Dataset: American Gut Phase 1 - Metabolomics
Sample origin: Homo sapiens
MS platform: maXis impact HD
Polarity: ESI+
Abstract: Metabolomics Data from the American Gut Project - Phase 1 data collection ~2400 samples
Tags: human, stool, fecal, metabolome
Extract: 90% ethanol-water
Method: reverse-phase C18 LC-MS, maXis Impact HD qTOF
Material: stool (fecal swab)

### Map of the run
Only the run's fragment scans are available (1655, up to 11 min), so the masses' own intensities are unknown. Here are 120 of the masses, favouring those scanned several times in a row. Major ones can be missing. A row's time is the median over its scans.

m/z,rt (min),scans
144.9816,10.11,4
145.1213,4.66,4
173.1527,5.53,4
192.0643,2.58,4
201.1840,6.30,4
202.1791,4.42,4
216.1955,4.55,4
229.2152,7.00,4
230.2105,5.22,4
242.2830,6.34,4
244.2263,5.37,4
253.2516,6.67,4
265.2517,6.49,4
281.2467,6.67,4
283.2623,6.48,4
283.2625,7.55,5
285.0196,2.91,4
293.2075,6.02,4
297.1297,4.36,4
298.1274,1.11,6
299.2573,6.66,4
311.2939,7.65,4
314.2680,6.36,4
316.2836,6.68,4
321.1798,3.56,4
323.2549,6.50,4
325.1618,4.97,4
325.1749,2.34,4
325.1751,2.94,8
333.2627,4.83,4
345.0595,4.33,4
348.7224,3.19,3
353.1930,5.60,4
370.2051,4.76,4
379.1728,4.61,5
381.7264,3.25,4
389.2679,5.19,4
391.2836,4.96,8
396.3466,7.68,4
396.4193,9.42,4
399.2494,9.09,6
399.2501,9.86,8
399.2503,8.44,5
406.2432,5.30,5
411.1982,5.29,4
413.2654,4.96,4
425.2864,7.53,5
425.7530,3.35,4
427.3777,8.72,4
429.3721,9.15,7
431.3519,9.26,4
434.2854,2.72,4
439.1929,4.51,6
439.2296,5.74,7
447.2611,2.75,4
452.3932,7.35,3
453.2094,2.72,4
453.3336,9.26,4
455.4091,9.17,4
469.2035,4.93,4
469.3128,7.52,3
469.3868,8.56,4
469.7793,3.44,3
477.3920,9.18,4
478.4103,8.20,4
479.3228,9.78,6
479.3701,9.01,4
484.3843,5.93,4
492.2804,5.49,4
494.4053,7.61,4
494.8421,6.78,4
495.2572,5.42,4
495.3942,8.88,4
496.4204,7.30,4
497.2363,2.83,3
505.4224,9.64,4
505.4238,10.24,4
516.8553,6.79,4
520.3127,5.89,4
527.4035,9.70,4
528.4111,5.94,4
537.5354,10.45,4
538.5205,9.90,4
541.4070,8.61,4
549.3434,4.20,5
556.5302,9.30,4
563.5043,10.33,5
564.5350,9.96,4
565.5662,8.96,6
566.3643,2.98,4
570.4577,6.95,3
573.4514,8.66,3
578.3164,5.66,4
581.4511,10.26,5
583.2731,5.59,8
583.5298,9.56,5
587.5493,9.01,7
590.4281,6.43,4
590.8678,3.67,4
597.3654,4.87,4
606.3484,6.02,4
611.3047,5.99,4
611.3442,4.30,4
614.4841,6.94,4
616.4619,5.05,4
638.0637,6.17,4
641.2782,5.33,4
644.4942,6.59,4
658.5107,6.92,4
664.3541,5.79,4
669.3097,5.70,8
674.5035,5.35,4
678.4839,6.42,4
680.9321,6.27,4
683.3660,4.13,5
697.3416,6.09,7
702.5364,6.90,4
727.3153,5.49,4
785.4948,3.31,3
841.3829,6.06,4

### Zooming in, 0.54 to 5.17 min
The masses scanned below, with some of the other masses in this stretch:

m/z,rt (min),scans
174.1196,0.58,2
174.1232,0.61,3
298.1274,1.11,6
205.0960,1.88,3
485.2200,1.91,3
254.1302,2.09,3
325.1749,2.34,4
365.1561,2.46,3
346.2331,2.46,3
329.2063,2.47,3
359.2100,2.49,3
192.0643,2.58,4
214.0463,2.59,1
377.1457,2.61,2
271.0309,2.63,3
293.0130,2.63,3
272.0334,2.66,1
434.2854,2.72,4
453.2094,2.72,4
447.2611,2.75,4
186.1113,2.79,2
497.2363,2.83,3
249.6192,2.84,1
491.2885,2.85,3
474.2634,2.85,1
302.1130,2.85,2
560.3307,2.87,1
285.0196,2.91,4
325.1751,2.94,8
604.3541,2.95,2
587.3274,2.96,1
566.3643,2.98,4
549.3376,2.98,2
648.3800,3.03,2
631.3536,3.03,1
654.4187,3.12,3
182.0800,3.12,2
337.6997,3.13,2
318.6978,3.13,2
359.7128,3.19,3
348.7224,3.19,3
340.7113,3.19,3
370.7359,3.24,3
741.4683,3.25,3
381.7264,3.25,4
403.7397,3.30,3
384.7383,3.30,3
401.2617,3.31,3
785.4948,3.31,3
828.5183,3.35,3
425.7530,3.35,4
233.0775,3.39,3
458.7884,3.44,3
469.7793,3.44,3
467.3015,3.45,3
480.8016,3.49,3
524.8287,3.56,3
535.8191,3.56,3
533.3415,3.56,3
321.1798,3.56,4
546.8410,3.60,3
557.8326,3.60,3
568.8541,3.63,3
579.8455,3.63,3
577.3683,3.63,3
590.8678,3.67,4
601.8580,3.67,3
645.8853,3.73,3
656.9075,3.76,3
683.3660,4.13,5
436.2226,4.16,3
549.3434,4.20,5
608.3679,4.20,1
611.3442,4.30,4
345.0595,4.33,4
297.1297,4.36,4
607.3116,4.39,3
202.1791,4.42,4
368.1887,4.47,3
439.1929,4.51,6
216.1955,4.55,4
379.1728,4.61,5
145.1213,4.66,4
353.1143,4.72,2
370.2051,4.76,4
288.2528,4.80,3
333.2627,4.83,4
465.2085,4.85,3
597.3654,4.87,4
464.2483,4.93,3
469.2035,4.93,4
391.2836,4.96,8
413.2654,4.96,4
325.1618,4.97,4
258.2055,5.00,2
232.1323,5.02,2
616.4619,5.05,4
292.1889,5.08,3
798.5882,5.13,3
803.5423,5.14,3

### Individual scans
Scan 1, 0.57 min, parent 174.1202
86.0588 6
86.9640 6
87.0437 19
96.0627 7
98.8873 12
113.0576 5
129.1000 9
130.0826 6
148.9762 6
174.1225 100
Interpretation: Unassigned.

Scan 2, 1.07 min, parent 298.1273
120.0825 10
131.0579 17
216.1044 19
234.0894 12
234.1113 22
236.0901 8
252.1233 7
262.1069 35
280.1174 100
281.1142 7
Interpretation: Peaks explained: 280.1174 C14H18NO5+, 262.1069 C14H16NO4+, 252.1233 C13H18NO4+, 236.0901 C12H14NO4+, 234.1113 C13H16NO3+. Ion C14H20NO6+, likely [M+H]+ of C14H19NO6; structure open. Confidence 0.90.
Candidates for C14H19NO6 [M+H]+, with the chance of each:
  O=C(O)C(Cc1ccccc1)NCC1(O)OCC(O)C1O 24%
  O=C(O)C(Cc1ccccc1)NCC(=O)C(O)C(O)CO 19%
  not listed 57%

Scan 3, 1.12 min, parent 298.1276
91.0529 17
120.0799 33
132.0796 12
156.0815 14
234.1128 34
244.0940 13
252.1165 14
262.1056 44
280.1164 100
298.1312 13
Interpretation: Fragment formulas: 280.1164 C14H18NO5+, 262.1056 C14H16NO4+, 234.1128 C13H16NO3+, 120.0799 C8H10N+. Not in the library, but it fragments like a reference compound (O=CC(NC(Cc1ccccc1)C(=O)O)C(O)C(O)C(O)CO) offset by -30.0106 = -CH2O. That gives C14H19NO6 ([M+H]+). Treat the relationship as a lead only.

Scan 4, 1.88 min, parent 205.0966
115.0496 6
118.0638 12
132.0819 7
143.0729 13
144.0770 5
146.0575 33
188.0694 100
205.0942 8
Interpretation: Fragment formulas: 188.0694 C11H10NO2+, 118.0638 C8H8N+, 115.0496 C4H7N2O2+. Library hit: Tryptophan; C11H12N2O2; [M+H]+; NC(Cc1c[nH]c2ccccc12)C(=O)O. The spectrum does not separate it from O=C(O)CNCc1c[nH]c2ccccc12.

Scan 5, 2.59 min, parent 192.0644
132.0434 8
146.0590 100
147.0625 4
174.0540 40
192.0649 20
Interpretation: Precursor loses H2O to 174.0540, CH2O2 to 146.0590. Peaks explained: 174.0540 C10H8NO2+, 146.0590 C9H8NO+. [M+H]+ of C10H9NO3, probably (2-oxo-2,3-dihydro-1H-indol-3-yl)acetic acid, O=C(O)CC1C(O)=Nc2ccccc21. Confidence 0.78. Likely class: Indoles and derivatives.
Candidates for C10H9NO3 [M+H]+, with the chance of each:
  (2-oxo-2,3-dihydro-1H-indol-3-yl)acetic acid, O=C(O)CC1C(O)=Nc2ccccc21 78%
  4-hydroxy-1,2-dihydroquinoline-2-carboxylic acid, O=C(O)C1C=C(O)c2ccccc2N1 3%
  not listed 19%

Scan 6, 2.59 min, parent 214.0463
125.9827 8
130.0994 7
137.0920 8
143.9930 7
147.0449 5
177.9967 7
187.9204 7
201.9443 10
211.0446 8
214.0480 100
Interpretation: Appears at about the same time as scan 5, and the two masses fit one molecule, C10H9NO3, as [M+H]+ there and [M+Na]+ here. That would make the ion C10H9NNaO3+.

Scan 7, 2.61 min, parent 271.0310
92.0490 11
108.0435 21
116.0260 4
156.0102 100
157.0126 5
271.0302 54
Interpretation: Assigned ions: 156.0102 C6H6NO2S+, 108.0435 C6H6NO+, 92.0490 C6H6N+. C9H10N4O2S2, seen as [M+H]+. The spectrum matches sulfamethizole, Cc1nnc(NS(=O)(=O)c2ccc(N)cc2)s1 (MSI level 2). Class: Benzene and substituted derivatives.

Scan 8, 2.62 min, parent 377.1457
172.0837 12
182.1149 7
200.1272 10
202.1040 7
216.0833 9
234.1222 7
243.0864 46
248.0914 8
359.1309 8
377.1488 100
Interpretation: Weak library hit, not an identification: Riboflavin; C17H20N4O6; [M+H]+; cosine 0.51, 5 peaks.

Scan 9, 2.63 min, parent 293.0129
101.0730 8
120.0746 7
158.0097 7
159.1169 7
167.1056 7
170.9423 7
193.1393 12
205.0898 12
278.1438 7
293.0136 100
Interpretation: Comes out with scan 7, and the two masses fit one molecule, C9H10N4O2S2, as [M+H]+ there and [M+Na]+ here. That would make the ion C9H10N4NaO2S2+.

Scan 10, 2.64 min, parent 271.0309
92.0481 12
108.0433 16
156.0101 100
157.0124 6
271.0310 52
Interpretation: Fragments: 156.0101 C6H6NO2S+, 108.0433 C6H6NO+, 92.0481 C6H6N+. C9H10N4O2S2, seen as [M+H]+. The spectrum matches sulfamethizole, Cc1nnc(NS(=O)(=O)c2ccc(N)cc2)s1 (MSI level 2). Belongs to Benzenoids / Benzene and substituted derivatives.

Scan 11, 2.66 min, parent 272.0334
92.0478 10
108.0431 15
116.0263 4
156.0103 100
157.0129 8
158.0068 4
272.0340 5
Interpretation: Ion formula probably C9H11N4O2S2+. The selected precursor is its M+1 isotope peak. Confidence 0.53.

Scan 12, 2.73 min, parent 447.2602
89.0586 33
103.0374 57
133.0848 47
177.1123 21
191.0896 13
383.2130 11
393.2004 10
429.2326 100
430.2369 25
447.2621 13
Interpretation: Fragments with one fitting formula: 89.0586 C4H9O2+. Often a marker: 89.0586 (polyethylene glycol unit); isomers are possible.

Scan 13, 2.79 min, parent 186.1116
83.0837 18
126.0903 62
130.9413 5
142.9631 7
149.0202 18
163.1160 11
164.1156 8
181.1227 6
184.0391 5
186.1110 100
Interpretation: Precursor loses C2H4O2 to 126.0903. Ion formula probably C9H16NO3+. Confidence 0.59.

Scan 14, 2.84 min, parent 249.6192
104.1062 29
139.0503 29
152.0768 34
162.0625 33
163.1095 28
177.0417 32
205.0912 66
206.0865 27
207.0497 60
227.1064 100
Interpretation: Not annotated.

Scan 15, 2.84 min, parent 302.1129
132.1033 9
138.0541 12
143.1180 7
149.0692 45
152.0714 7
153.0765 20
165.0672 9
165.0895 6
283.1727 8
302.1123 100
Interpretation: Ion formula probably C15H16N3O4+. This scan alone may not settle the call.

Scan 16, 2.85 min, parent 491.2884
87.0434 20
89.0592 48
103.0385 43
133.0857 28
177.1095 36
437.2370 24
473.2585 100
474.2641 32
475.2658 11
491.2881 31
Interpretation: Ion formula probably C28H44O5P+. This spectrum alone may not be enough to confirm it.

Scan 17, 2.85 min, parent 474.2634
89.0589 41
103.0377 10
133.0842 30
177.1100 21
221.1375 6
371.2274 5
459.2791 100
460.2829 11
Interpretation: Fragments with one fitting formula: 103.0377 C4H7O3+, 89.0589 C4H9O2+. Often a marker: 89.0589 (polyethylene glycol unit); isomers are possible.

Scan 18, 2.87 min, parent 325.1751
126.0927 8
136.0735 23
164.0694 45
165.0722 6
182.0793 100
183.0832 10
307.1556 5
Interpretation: Ion C16H25N2O5+, likely [M+H]+ of C16H24N2O5; structure open. This scan alone may not settle the call. Confidence 0.75.

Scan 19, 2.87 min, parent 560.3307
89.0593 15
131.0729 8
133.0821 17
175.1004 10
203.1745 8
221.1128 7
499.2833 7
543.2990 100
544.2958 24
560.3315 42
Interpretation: Ion formula probably C24H50NO13+. This scan alone may not settle the call. Confidence 0.82.

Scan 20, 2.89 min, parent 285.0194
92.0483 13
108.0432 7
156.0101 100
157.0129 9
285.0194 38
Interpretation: Assigned ions: 156.0101 C6H6NO2S+, 92.0483 C6H6N+. [M+H]+ of C10H9ClN4O2S, probably Sulfachloropyridazine, Nc1ccc(S(=O)(=O)Nc2ccc(Cl)nn2)cc1. Confidence 0.73.
Candidates for C10H9ClN4O2S [M+H]+, with the chance of each:
  Sulfachloropyridazine, Nc1ccc(S(=O)(=O)Nc2ccc(Cl)nn2)cc1 73%
  Sulfaclozine, Nc1ccc(S(=O)(=O)Nc2cncc(Cl)n2)cc1 9%
  not listed 18%

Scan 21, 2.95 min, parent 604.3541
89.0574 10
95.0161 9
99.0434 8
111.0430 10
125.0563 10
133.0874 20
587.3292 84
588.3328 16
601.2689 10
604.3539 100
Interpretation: Ion formula probably C26H54NO14+. This scan alone may not settle the call.

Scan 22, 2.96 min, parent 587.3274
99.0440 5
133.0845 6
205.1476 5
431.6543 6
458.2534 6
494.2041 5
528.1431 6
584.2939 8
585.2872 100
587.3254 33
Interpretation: Ion formula probably C26H51O14+. This scan alone may not settle the call. Much of the strong signal is not assigned to this ion.

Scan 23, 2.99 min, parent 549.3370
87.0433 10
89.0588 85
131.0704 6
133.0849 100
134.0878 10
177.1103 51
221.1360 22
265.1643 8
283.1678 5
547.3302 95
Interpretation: Fragments with one fitting formula: 131.0704 C6H11O3+, 89.0588 C4H9O2+, 87.0433 C4H7O2+. Often a marker: 89.0588 (polyethylene glycol unit); isomers are possible.

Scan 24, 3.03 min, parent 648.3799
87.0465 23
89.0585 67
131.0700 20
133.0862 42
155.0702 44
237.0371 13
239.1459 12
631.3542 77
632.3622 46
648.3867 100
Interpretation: Fragments with one fitting formula: 155.0702 C8H11O3+, 133.0862 C6H13O3+, 131.0700 C6H11O3+, 89.0585 C4H9O2+. Often a marker: 133.0862 (polyethylene glycol unit), 89.0585 (polyethylene glycol unit); isomers are possible. Tentative formulas, best first: C32H55N3NaO9+ 0.13.

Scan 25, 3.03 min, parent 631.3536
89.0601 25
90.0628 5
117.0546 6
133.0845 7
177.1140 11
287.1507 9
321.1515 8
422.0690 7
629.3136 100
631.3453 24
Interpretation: Ion formula probably C28H55O15+. This scan alone may not settle the call. Much of the strong signal is not assigned to this ion.

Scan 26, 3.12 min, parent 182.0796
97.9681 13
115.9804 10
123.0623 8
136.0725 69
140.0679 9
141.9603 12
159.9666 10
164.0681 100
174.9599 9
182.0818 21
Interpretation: Precursor loses H2O to 164.0681, CH2O2 to 136.0725. Tentative formulas, best first: C7H13NNaO3+ 0.10.

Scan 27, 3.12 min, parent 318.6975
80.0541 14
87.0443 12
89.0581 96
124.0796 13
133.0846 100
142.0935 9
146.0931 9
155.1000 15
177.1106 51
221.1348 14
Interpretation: Fragments with one fitting formula: 87.0443 C4H7O2+.

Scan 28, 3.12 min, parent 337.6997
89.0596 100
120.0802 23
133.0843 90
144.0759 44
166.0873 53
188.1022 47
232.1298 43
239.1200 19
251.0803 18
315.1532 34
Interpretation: Fragments with one fitting formula: 120.0802 C8H10N+, 89.0596 C4H9O2+. Often a marker: 120.0802 (phenylalanine immonium), 89.0596 (polyethylene glycol unit); isomers are possible.

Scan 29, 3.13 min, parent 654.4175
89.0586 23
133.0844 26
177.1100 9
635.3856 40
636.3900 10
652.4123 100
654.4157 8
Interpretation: Tentatively HO-PEG14-OH, OCCOCCOCCOCCOCCOCCOCCOCCOCCOCCOCCOCCOCCOCCO (C28H58O15, [M+NH4]+). The selected precursor is its M+2 isotope peak. Confidence 0.68.

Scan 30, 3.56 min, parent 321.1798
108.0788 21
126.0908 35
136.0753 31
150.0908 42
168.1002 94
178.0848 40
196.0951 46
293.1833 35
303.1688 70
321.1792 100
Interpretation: Peaks explained: 303.1688 C17H23N2O3+, 196.0951 C10H14NO3+, 168.1002 C9H14NO2+. Ion C17H25N2O4+, likely [M+H]+ of C17H24N2O4; structure open. Confidence 0.90.

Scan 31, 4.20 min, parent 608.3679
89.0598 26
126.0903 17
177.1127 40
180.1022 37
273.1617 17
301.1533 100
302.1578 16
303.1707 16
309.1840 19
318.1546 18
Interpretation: Fragments with one fitting formula: 89.0598 C4H9O2+. Often a marker: 89.0598 (polyethylene glycol unit); isomers are possible.

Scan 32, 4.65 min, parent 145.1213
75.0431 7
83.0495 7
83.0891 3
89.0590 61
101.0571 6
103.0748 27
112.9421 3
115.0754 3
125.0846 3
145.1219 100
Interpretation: Peaks explained: 115.0754 C6H11O2+, 103.0748 C5H11O2+, 83.0495 C5H7O+, 75.0431 C3H7O2+. Ion C8H17O2+, likely [M+H]+ of C8H16O2; structure open. Confidence 0.95. Likely class: Fatty Acyls.
Candidates for C8H16O2 [M+H]+, with the chance of each:
  octanoate, CCCCCCCC(=O)O 23%
  6-Methylheptanoic acid, CC(C)CCCCC(=O)O 5%
  Methyl heptanoate, CCCCCCC(=O)OC 4%
  not listed 68%

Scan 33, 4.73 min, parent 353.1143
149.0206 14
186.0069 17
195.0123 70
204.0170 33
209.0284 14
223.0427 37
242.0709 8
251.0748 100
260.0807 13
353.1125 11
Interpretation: Likely calcium adduct ion: CaC16H22N2O3Na+. Confidence 0.59.

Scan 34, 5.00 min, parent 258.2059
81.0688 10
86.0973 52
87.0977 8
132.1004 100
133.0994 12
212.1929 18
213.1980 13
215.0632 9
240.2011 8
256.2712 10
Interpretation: Fragments: 132.1004 C6H14NO2+, 81.0688 C6H9+. Ion C14H28NO3+, likely [M+H]+ of C14H27NO3; structure open.

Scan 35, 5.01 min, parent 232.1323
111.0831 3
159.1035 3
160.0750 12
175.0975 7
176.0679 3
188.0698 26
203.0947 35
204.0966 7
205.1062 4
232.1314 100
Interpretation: Ion formula probably C14H18NO2+. This spectrum alone may not be enough to confirm it.

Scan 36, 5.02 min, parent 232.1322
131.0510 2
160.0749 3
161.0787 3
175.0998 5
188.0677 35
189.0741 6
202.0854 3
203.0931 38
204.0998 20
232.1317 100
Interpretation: The precursor loses C2H4 (ethylene) to 204.0998. Putatively 7-Diethylamino-4-methylcoumarin (C14H17NO2, [M+H]+): CCN(CC)c1ccc2c(C)cc(=O)oc2c1

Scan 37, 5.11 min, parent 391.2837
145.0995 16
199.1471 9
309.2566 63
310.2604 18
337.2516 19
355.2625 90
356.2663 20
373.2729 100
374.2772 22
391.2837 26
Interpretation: Neutral losses: H2O (water) to 373.2729, H4O2 (two waters) to 355.2625. [M+H]+, C24H38O4, CC(CCC(=O)O)C1CCC2C3CCC4CC(O)CCC4(C)C3CC(=O)C12C, 12-Ketolithocholic acid [level 2] Regioisomers cannot be ruled out by MS2. Compound class: Lipids and lipid-like molecules / Steroids and steroid derivatives.

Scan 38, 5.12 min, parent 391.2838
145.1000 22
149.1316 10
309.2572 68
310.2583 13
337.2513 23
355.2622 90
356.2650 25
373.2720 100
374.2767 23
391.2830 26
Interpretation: 12-Ketolithocholic acid, C24H38O4, [M+H]+, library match (level 2). SMILES CC(CCC(=O)O)C1CCC2C3CCC4CC(O)CCC4(C)C3CC(=O)C12C. Belongs to Steroids and steroid derivatives.

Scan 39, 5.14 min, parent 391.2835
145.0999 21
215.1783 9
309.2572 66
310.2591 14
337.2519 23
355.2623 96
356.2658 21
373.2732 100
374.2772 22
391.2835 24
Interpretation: Fragment formulas: 373.2732 C24H37O3+, 355.2623 C24H35O2+, 309.2572 C23H33+. Putatively 12-Ketolithocholic acid (C24H38O4, [M+H]+): CC(CCC(=O)O)C1CCC2C3CCC4CC(O)CCC4(C)C3CC(=O)C12C No standard was run, so an isomer is possible. Class: Lipids and lipid-like molecules / Steroids and steroid derivatives.

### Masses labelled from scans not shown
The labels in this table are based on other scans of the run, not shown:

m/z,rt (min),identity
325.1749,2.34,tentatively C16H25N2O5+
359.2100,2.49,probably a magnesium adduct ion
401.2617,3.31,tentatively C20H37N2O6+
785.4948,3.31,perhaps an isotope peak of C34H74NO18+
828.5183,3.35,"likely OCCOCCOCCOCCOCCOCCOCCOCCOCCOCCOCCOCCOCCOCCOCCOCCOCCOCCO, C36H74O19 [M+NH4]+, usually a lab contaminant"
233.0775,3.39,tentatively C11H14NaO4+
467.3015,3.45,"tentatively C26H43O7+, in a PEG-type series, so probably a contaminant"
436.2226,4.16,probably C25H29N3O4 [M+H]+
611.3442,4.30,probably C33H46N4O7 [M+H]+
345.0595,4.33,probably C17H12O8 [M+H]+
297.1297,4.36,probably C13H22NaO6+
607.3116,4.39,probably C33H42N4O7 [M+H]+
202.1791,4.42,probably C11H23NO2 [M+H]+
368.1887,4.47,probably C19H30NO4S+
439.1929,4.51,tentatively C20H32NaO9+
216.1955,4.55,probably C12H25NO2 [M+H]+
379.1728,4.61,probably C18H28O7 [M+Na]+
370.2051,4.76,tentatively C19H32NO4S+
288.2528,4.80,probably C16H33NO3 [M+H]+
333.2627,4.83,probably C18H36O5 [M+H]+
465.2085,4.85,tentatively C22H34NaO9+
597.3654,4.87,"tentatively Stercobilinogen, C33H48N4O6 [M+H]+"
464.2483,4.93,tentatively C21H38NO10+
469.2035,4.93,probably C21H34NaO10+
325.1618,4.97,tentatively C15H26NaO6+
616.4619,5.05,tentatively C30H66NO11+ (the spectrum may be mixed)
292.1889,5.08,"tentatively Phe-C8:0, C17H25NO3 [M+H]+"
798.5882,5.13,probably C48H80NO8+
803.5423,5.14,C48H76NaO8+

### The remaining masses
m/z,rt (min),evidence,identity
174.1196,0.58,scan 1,unknown
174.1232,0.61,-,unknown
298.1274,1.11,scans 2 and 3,probably C14H19NO6 [M+H]+
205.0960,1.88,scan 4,"putatively Tryptophan or an isomer, C11H12N2O2 [M+H]+"
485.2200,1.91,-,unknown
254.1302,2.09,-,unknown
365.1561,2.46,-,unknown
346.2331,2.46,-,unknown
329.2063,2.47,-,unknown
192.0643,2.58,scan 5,"likely (2-oxo-2,3-dihydro-1H-indol-3-yl)acetic acid, C10H9NO3 [M+H]+"
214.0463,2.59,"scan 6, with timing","probably [M+Na]+ of the molecule that gives 192.0643 (likely (2-oxo-2,3-dihydro-1H-indol-3-yl)acetic acid)"
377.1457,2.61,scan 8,unknown
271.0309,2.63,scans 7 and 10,"putatively sulfamethizole, C9H10N4O2S2 [M+H]+, often an added standard"
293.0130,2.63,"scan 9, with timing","probably [M+Na]+ of the molecule that gives 271.0309 (putatively sulfamethizole), often an added standard"
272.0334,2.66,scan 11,perhaps an isotope peak of C9H11N4O2S2+
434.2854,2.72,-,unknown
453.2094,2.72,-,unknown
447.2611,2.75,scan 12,unknown
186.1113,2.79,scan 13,tentatively C9H16NO3+
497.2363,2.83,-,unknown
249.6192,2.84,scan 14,unknown
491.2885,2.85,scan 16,tentatively C28H44O5P+
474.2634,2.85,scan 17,unknown
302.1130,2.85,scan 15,tentatively C15H16N3O4+
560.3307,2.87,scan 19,tentatively C24H50NO13+
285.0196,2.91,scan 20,"likely Sulfachloropyridazine, C10H9ClN4O2S [M+H]+, often an added standard"
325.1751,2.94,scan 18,probably C16H24N2O5 [M+H]+
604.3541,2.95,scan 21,tentatively C26H54NO14+
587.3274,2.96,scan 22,tentatively C26H51O14+ (the spectrum may be mixed)
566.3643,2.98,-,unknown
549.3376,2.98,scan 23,unknown
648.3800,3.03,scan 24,unknown
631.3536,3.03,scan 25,tentatively C28H55O15+ (the spectrum may be mixed)
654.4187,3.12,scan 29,perhaps an isotope peak of C28H62NO15+
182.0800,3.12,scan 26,unknown
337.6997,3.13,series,"likely an ethoxylated polymer, in a series 44.026 Da apart in neutral mass"
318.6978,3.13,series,"likely an ethoxylated polymer, in a series 44.026 Da apart in neutral mass"
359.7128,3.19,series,"likely an ethoxylated polymer, in a series 44.026 Da apart in neutral mass"
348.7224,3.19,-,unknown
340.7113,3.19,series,"likely an ethoxylated polymer, in a series 44.026 Da apart in neutral mass"
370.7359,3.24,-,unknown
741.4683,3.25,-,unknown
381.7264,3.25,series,"likely an ethoxylated polymer, in a series 44.026 Da apart in neutral mass"
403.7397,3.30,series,"likely an ethoxylated polymer, in a series 44.026 Da apart in neutral mass"
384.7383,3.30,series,"likely an ethoxylated polymer, in a series 44.026 Da apart in neutral mass"
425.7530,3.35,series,"likely an ethoxylated polymer, in a series 44.026 Da apart in neutral mass"
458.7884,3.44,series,"likely an ethoxylated polymer, in a series 44.026 Da apart in neutral mass"
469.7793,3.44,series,"likely an ethoxylated polymer, in a series 44.026 Da apart in neutral mass"
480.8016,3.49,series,"likely an ethoxylated polymer, in a series 44.026 Da apart in neutral mass"
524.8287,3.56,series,"likely an ethoxylated polymer, in a series 44.026 Da apart in neutral mass"
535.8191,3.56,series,"likely an ethoxylated polymer, in a series 44.026 Da apart in neutral mass"
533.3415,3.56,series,"likely an ethoxylated polymer, in a series 44.026 Da apart in neutral mass"
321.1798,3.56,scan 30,probably C17H24N2O4 [M+H]+
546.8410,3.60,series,"likely an ethoxylated polymer, in a series 44.026 Da apart in neutral mass"
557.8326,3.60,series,"likely an ethoxylated polymer, in a series 44.026 Da apart in neutral mass"
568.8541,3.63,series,"likely an ethoxylated polymer, in a series 44.026 Da apart in neutral mass"
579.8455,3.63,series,"likely an ethoxylated polymer, in a series 44.026 Da apart in neutral mass"
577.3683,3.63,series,"likely an ethoxylated polymer, in a series 44.026 Da apart in neutral mass"
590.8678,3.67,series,"likely an ethoxylated polymer, in a series 44.026 Da apart in neutral mass"
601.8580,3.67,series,"likely an ethoxylated polymer, in a series 44.026 Da apart in neutral mass"
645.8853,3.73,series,"likely an ethoxylated polymer, in a series 44.026 Da apart in neutral mass"
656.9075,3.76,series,"likely an ethoxylated polymer, in a series 44.026 Da apart in neutral mass"
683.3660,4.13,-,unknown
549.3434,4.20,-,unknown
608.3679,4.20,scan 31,unknown
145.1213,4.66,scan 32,probably C8H16O2 [M+H]+
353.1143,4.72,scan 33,probably a calcium adduct ion
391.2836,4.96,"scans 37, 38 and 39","putatively 12-Ketolithocholic acid, C24H38O4 [M+H]+"
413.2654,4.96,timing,probably [M+Na]+ of the molecule that gives 391.2836 (putatively 12-Ketolithocholic acid)
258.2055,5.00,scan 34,probably C14H27NO3 [M+H]+
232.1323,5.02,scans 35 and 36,"putatively 7-Diethylamino-4-methylcoumarin, C14H17NO2 [M+H]+, usually a lab contaminant"

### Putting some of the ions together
- At 2.58 min, 2 masses probably come from one molecule, likely (2-oxo-2,3-dihydro-1H-indol-3-yl)acetic acid (C10H9NO3): 192.0643 [M+H]+ and 214.0463 [M+Na]+.
- At 2.63 min, 2 masses probably come from one molecule, putatively sulfamethizole (C9H10N4O2S2), often an added standard: 271.0309 [M+H]+ and 293.0130 [M+Na]+.
- At 4.96 min, 2 masses probably come from one molecule, putatively 12-Ketolithocholic acid (C24H38O4): 391.2836 [M+H]+ and 413.2654 [M+Na]+.